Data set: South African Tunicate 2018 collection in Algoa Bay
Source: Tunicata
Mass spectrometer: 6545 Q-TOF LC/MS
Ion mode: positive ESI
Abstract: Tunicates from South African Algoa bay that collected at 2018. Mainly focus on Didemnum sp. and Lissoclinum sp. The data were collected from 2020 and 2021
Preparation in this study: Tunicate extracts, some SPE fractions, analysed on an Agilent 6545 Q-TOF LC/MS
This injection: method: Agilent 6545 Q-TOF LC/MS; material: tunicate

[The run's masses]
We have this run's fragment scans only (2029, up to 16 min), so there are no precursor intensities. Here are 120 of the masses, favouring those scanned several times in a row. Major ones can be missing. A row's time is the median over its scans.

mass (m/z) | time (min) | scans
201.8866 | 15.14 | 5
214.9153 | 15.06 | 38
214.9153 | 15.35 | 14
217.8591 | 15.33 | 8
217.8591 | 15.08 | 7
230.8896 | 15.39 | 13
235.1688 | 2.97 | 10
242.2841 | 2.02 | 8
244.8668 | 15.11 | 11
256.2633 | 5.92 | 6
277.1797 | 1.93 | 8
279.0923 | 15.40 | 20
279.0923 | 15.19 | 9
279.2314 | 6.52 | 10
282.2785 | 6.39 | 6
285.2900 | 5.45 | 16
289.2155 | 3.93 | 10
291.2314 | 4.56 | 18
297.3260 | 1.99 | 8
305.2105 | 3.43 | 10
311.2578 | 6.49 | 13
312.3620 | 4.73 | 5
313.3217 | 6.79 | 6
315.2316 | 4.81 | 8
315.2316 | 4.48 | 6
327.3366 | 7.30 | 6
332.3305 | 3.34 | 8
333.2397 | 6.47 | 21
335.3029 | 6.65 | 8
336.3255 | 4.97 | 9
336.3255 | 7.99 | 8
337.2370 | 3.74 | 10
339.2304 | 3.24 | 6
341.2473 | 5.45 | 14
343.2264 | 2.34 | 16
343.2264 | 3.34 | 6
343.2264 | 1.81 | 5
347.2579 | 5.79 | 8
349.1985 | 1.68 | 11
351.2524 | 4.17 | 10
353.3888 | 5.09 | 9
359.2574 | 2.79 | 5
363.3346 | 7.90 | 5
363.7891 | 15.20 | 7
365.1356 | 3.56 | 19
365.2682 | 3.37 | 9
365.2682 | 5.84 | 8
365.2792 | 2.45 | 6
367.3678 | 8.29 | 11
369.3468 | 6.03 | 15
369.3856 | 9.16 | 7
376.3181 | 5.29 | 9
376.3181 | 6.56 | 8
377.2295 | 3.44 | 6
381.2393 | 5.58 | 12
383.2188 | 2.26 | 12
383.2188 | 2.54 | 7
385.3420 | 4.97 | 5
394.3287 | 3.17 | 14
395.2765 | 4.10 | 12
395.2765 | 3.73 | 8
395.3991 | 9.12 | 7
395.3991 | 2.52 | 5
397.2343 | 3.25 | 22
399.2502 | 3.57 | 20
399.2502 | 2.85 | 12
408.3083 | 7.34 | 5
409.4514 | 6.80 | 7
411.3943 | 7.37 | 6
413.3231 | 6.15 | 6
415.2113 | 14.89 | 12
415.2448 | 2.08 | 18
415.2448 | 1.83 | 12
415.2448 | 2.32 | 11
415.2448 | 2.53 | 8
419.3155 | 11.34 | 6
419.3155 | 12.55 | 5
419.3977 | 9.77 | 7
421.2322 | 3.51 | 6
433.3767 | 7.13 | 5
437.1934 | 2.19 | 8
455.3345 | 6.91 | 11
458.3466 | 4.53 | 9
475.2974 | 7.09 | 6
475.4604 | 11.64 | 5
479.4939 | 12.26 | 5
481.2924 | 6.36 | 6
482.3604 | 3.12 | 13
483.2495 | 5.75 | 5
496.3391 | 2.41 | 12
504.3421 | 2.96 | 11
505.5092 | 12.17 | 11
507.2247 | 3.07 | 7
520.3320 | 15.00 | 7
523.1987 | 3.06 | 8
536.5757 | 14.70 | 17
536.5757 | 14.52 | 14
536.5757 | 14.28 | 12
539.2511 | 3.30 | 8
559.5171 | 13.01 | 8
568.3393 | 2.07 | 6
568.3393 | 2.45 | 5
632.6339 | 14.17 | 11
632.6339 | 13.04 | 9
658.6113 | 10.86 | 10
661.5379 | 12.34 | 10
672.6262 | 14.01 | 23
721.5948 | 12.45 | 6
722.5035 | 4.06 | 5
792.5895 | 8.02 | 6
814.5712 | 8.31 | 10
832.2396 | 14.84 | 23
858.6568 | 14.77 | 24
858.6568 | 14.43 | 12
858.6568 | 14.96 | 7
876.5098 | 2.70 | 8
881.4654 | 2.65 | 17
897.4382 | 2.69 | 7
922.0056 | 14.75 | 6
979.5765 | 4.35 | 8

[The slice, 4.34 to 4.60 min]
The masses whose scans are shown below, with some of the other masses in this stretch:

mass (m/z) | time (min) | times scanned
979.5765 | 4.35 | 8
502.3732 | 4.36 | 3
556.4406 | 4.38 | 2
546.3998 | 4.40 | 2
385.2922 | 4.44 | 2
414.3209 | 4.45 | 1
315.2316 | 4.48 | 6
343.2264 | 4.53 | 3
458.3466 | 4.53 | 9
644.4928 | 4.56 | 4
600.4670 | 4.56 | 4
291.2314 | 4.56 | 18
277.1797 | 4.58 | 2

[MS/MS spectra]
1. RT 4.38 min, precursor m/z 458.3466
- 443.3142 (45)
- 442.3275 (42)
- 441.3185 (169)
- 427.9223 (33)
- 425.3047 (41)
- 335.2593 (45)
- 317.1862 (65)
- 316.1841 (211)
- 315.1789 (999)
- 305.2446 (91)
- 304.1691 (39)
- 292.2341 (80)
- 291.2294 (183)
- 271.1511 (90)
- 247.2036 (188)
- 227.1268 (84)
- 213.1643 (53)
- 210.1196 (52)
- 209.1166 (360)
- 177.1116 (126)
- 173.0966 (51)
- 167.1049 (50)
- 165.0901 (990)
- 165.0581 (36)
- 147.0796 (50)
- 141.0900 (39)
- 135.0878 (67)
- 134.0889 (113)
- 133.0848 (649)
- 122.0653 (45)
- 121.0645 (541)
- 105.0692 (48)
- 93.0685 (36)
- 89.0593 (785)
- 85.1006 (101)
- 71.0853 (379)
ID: C25H48NO6+; most likely C25H44O6 as [M+NH4]+. No structure assigned.
Annotated peaks: 71.0853 C5H11+; 85.1006 C6H13+; 105.0692 C8H9+; 121.0645 C8H9O+; 147.0796 C10H11O+; 165.0901 C10H13O2+; 209.1166 C12H17O3+; 227.1268 C12H19O4+; 247.2036 C17H27O+; 315.1789 C16H27O6+; 441.3185 C25H45O6+ (NH3 lost)
Candidates for C25H44O6 [M+NH4]+, with the chance of each: 0.28 CCCCCCC(C)(C)c1ccc(OCCOCCOCCOCCOCCO)cc1; 0.14 CCCCCCCCCc1ccc(OCCOCCOCCOCCOCCO)cc1; 0.58 other

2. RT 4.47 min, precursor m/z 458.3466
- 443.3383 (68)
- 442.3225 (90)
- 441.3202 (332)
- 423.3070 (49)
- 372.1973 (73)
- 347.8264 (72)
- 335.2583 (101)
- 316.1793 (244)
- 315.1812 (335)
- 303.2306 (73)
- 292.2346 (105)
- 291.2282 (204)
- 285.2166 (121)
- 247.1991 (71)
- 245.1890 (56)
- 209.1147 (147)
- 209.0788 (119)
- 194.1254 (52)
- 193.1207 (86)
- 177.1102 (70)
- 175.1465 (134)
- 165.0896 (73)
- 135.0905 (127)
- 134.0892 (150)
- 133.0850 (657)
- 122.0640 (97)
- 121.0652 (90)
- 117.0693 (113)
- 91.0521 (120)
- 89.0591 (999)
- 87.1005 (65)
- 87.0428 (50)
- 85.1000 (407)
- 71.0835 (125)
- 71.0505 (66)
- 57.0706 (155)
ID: C25H48NO6+; most likely C25H44O6 as [M+NH4]+. No structure assigned. Class: Phenol ethers.
Annotated peaks: 57.0706 C4H9+; 85.1000 C6H13+; 87.0428 C4H7O2+; 117.0693 C9H9+; 121.0652 C8H9O+; 165.0896 C10H13O2+; 175.1465 C13H19+; 193.1207 C12H17O2+; 245.1890 C17H25O+; 423.3070 C25H43O5+ (H2O + NH3 lost); 441.3202 C25H45O6+ (NH3 lost)
Candidates for C25H44O6 [M+NH4]+, with the chance of each: 0.46 CCCCCCCCCc1ccc(OCCOCCOCCOCCOCCO)cc1; 0.06 CCCCCCCCCc1ccccc1OCCOCCOCCOCCOCCO; 0.03 CC(C)CCCCCCc1ccc(OCCOCCOCCOCCOCCO)cc1; 0.45 other

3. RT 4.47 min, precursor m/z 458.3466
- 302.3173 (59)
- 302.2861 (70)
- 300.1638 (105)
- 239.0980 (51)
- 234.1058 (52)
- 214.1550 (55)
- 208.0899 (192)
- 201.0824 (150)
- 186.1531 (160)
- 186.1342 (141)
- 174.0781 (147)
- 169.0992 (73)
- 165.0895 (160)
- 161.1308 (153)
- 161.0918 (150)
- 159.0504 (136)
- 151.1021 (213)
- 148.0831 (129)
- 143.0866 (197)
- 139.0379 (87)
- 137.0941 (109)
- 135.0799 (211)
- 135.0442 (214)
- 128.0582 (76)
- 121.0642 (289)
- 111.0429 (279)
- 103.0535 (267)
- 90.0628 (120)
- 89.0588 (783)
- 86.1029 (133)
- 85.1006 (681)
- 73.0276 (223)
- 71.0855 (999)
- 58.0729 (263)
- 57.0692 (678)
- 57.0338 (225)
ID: Best ion formula, uncertain: C25H48NO6+. A better scan would help confirm this.
Annotated peaks: 57.0338 C3H5O+; 57.0692 C4H9+; 71.0855 C5H11+; 73.0276 C3H5O2+; 85.1006 C6H13+; 103.0535 C8H7+; 111.0429 C6H7O2+; 121.0642 C8H9O+; 135.0442 C8H7O2+; 135.0799 C9H11O+; 139.0379 C7H7O3+; 165.0895 C10H13O2+
Candidates for C25H44O6 [M+NH4]+, with the chance of each: 0.28 CCCCCCCCCc1ccc(OCCOCCOCCOCCOCCO)cc1; 0.03 CCCCCCCCCc1ccccc1OCCOCCOCCOCCOCCO; 0.69 other

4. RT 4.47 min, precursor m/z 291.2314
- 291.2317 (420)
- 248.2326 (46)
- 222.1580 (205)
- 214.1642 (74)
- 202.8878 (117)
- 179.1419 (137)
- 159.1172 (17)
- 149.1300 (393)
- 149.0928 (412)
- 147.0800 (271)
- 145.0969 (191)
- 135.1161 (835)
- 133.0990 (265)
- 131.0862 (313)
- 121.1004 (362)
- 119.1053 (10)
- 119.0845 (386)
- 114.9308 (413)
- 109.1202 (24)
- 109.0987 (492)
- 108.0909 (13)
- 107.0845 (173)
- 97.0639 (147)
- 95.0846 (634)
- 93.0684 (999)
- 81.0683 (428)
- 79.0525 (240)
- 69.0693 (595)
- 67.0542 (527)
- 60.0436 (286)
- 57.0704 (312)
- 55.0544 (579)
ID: Composition C19H31O2+; not identified further. A better scan would help confirm this.
Annotated peaks: 55.0544 C4H7+; 57.0704 C4H9+; 67.0542 C5H7+; 69.0693 C5H9+; 95.0846 C7H11+; 97.0639 C6H9O+; 107.0845 C8H11+; 119.0845 C9H11+; 121.1004 C9H13+; 135.1161 C10H15+; 147.0800 C10H11O+; 179.1419 C12H19O+; 291.2317 precursor

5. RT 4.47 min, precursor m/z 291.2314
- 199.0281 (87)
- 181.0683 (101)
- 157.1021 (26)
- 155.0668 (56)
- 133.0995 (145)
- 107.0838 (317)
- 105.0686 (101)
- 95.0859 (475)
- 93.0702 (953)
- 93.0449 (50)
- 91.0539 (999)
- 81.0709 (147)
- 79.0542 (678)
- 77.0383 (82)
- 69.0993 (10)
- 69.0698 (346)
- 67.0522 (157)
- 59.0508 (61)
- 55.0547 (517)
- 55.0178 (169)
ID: Composition C19H31O2+; not identified further. A better scan would help confirm this.
Annotated peaks: 55.0178 C3H3O+; 55.0547 C4H7+; 69.0698 C5H9+; 77.0383 C6H5+; 79.0542 C6H7+; 91.0539 C7H7+; 93.0702 C7H9+; 95.0859 C7H11+; 105.0686 C8H9+

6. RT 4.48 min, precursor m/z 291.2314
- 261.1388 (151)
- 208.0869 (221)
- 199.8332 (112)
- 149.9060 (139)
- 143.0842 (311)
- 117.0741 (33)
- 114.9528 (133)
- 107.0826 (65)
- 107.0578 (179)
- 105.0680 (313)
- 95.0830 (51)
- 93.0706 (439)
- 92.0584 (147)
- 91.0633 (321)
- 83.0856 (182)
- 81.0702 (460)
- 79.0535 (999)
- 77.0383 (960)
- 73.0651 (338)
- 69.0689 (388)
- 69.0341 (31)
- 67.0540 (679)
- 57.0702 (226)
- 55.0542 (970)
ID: Composition C19H31O2+; not identified further. Possibly formed in the source.
Annotated peaks: 55.0542 C4H7+; 57.0702 C4H9+; 67.0540 C5H7+; 69.0689 C5H9+; 73.0651 C4H9O+; 77.0383 C6H5+; 79.0535 C6H7+; 81.0702 C6H9+; 83.0856 C6H11+; 143.0842 C11H11+

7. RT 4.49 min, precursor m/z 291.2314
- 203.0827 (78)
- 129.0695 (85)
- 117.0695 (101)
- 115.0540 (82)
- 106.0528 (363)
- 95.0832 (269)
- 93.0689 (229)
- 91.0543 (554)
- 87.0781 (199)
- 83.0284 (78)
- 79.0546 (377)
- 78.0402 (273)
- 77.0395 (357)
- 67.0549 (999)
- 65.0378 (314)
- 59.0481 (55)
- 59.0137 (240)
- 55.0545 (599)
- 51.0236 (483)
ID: Composition C19H31O2+; not identified further. Possibly formed in the source.
Annotated peaks: 51.0236 C4H3+; 55.0545 C4H7+; 59.0481 C3H7O+; 65.0378 C5H5+; 67.0549 C5H7+; 79.0546 C6H7+; 91.0543 C7H7+; 93.0689 C7H9+; 115.0540 C9H7+; 117.0695 C9H9+; 129.0695 C10H9+

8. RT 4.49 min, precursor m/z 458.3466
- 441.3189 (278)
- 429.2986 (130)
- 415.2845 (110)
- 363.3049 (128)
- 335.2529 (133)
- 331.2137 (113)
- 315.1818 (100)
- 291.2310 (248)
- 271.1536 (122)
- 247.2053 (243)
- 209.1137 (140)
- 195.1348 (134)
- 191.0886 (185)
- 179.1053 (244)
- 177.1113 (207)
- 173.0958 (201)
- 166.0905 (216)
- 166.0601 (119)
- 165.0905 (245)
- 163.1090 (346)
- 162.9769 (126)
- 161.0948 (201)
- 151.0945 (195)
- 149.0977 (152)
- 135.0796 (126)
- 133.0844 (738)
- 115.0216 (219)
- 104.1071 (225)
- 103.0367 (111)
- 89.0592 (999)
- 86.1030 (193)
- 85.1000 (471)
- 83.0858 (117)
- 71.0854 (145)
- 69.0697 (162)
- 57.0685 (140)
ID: Best ion formula, uncertain: C25H48NO6+.
Annotated peaks: 69.0697 C5H9+; 71.0854 C5H11+; 83.0858 C6H11+; 85.1000 C6H13+; 135.0796 C9H11O+; 161.0948 C11H13O+; 165.0905 C10H13O2+; 173.0958 C12H13O+; 179.1053 C11H15O2+; 247.2053 C17H27O+; 271.1536 C14H23O5+; 441.3189 C25H45O6+ (NH3 lost)

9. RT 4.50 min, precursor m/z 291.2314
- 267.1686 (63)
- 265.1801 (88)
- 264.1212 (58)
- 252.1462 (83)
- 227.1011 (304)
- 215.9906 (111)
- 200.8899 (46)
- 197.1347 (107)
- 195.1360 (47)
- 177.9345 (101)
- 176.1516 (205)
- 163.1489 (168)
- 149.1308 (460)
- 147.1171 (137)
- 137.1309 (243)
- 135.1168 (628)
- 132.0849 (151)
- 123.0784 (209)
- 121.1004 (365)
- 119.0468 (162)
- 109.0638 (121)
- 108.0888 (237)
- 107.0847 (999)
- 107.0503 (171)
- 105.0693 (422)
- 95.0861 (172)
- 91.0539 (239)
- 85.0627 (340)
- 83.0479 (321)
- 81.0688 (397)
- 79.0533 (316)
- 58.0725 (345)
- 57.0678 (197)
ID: Composition C19H31O2+; not identified further. Possibly formed in the source.
Annotated peaks: 79.0533 C6H7+; 81.0688 C6H9+; 83.0479 C5H7O+; 91.0539 C7H7+; 95.0861 C7H11+; 105.0693 C8H9+; 107.0847 C8H11+; 109.0638 C7H9O+; 121.1004 C9H13+; 135.1168 C10H15+; 147.1171 C11H15+

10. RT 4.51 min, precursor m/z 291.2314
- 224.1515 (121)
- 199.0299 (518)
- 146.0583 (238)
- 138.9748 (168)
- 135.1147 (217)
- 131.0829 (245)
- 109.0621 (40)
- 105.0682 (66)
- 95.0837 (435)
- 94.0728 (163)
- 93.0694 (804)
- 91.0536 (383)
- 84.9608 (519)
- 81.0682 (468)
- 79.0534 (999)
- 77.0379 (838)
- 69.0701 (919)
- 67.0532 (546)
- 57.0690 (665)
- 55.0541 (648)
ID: Composition C19H31O2+; not identified further. Possibly formed in the source.
Annotated peaks: 55.0541 C4H7+; 57.0690 C4H9+; 67.0532 C5H7+; 69.0701 C5H9+; 77.0379 C6H5+; 79.0534 C6H7+; 91.0536 C7H7+; 93.0694 C7H9+

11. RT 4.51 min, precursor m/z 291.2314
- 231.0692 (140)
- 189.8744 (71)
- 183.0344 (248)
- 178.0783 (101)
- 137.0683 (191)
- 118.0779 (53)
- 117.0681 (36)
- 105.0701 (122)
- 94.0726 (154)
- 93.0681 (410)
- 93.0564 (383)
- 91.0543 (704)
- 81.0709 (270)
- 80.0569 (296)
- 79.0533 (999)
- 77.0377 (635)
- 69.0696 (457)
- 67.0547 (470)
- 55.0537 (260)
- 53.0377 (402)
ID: Composition C19H31O2+; not identified further. Possibly formed in the source.
Annotated peaks: 53.0377 C4H5+; 55.0537 C4H7+; 67.0547 C5H7+; 69.0696 C5H9+; 77.0377 C6H5+; 79.0533 C6H7+; 91.0543 C7H7+; 105.0701 C8H9+

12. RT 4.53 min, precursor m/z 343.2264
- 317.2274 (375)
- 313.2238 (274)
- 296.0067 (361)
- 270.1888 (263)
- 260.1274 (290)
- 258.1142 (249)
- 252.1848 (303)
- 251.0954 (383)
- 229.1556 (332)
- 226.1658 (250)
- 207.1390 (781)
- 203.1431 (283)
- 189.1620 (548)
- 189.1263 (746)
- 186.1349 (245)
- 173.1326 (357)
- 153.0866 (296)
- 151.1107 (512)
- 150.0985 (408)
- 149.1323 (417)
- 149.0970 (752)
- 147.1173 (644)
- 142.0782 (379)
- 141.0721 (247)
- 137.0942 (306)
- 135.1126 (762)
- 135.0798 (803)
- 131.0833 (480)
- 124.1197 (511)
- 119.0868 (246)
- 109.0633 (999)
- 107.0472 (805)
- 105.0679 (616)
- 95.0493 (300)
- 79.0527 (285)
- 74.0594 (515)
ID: Best ion formula, uncertain: C22H31O3+. Much of the strong signal is not assigned to this ion.

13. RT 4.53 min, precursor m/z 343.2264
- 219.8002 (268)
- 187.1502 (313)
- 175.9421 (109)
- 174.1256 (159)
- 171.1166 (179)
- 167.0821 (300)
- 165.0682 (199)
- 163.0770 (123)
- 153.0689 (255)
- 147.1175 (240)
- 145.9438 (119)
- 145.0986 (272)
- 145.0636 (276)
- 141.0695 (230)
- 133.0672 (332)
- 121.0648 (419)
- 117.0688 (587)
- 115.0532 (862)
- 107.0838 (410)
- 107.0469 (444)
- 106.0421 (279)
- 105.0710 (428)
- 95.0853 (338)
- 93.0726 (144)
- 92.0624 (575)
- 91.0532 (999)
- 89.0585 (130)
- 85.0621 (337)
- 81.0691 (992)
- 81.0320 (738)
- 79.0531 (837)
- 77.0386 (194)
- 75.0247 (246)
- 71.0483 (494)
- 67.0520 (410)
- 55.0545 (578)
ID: Composition C22H31O3+; not identified further.
Annotated peaks: 55.0545 C4H7+; 71.0483 C4H7O+; 77.0386 C6H5+; 79.0531 C6H7+; 81.0691 C6H9+; 91.0532 C7H7+; 92.0624 C7H8+•; 95.0853 C7H11+; 115.0532 C9H7+; 117.0688 C9H9+; 121.0648 C8H9O+; 141.0695 C11H9+; 145.0636 C10H9O+; 153.0689 C12H9+; 171.1166 C13H15+

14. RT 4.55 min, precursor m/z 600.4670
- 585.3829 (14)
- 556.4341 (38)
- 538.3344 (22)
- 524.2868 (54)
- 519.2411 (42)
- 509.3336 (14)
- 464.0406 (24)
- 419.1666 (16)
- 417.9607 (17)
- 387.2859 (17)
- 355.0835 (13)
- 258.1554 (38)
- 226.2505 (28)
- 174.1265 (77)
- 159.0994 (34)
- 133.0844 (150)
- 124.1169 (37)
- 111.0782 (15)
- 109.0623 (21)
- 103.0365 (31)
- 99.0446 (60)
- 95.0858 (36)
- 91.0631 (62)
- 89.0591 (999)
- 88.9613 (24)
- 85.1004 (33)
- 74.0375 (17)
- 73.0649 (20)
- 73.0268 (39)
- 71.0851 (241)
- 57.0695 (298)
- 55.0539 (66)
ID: [M+NH4]+ of C30H62O10. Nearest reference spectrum Polidocanol, CCCCCCCCCCCCOCCOCCOCCOCCOCCOCCOCCOCCOCCO; the fit is partial, so an isomer is as likely. Chain isomers are possible.
Annotated peaks: 57.0695 C4H9+; 71.0851 C5H11+; 73.0649 C4H9O+; 85.1004 C6H13+; 89.0591 C4H9O2+

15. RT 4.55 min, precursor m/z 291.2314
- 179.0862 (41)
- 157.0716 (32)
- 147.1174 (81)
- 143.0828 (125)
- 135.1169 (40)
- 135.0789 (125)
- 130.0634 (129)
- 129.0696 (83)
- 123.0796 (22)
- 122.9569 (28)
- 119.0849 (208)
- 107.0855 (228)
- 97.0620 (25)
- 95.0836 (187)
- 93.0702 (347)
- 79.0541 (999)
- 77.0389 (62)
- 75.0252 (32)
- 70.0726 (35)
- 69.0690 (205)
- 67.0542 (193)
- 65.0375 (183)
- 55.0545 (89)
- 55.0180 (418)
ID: Composition C19H31O2+; not identified further. Possibly formed in the source.
Annotated peaks: 55.0180 C3H3O+; 55.0545 C4H7+; 65.0375 C5H5+; 67.0542 C5H7+; 69.0690 C5H9+; 77.0389 C6H5+; 79.0541 C6H7+; 93.0702 C7H9+; 107.0855 C8H11+; 119.0849 C9H11+; 129.0696 C10H9+; 135.1169 C10H15+

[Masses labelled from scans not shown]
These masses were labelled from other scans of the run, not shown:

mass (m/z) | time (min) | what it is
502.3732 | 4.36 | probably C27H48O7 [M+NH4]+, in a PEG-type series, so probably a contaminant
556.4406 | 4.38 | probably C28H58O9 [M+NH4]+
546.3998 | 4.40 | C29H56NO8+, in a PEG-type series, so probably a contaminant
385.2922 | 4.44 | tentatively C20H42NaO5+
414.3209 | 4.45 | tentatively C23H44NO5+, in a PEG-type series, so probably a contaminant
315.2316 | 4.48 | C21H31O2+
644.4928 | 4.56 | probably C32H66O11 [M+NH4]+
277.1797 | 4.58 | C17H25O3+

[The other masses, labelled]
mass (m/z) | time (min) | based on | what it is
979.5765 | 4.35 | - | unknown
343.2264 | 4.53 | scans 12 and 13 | tentatively C22H31O3+ (the spectrum may be mixed)
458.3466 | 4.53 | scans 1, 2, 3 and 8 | probably C25H44O6 [M+NH4]+, in a PEG-type series, so probably a contaminant
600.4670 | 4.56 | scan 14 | tentatively Polidocanol or an isomer, C30H62O10 [M+NH4]+, usually a lab contaminant
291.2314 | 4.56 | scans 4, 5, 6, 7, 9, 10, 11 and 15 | probably C19H31O2+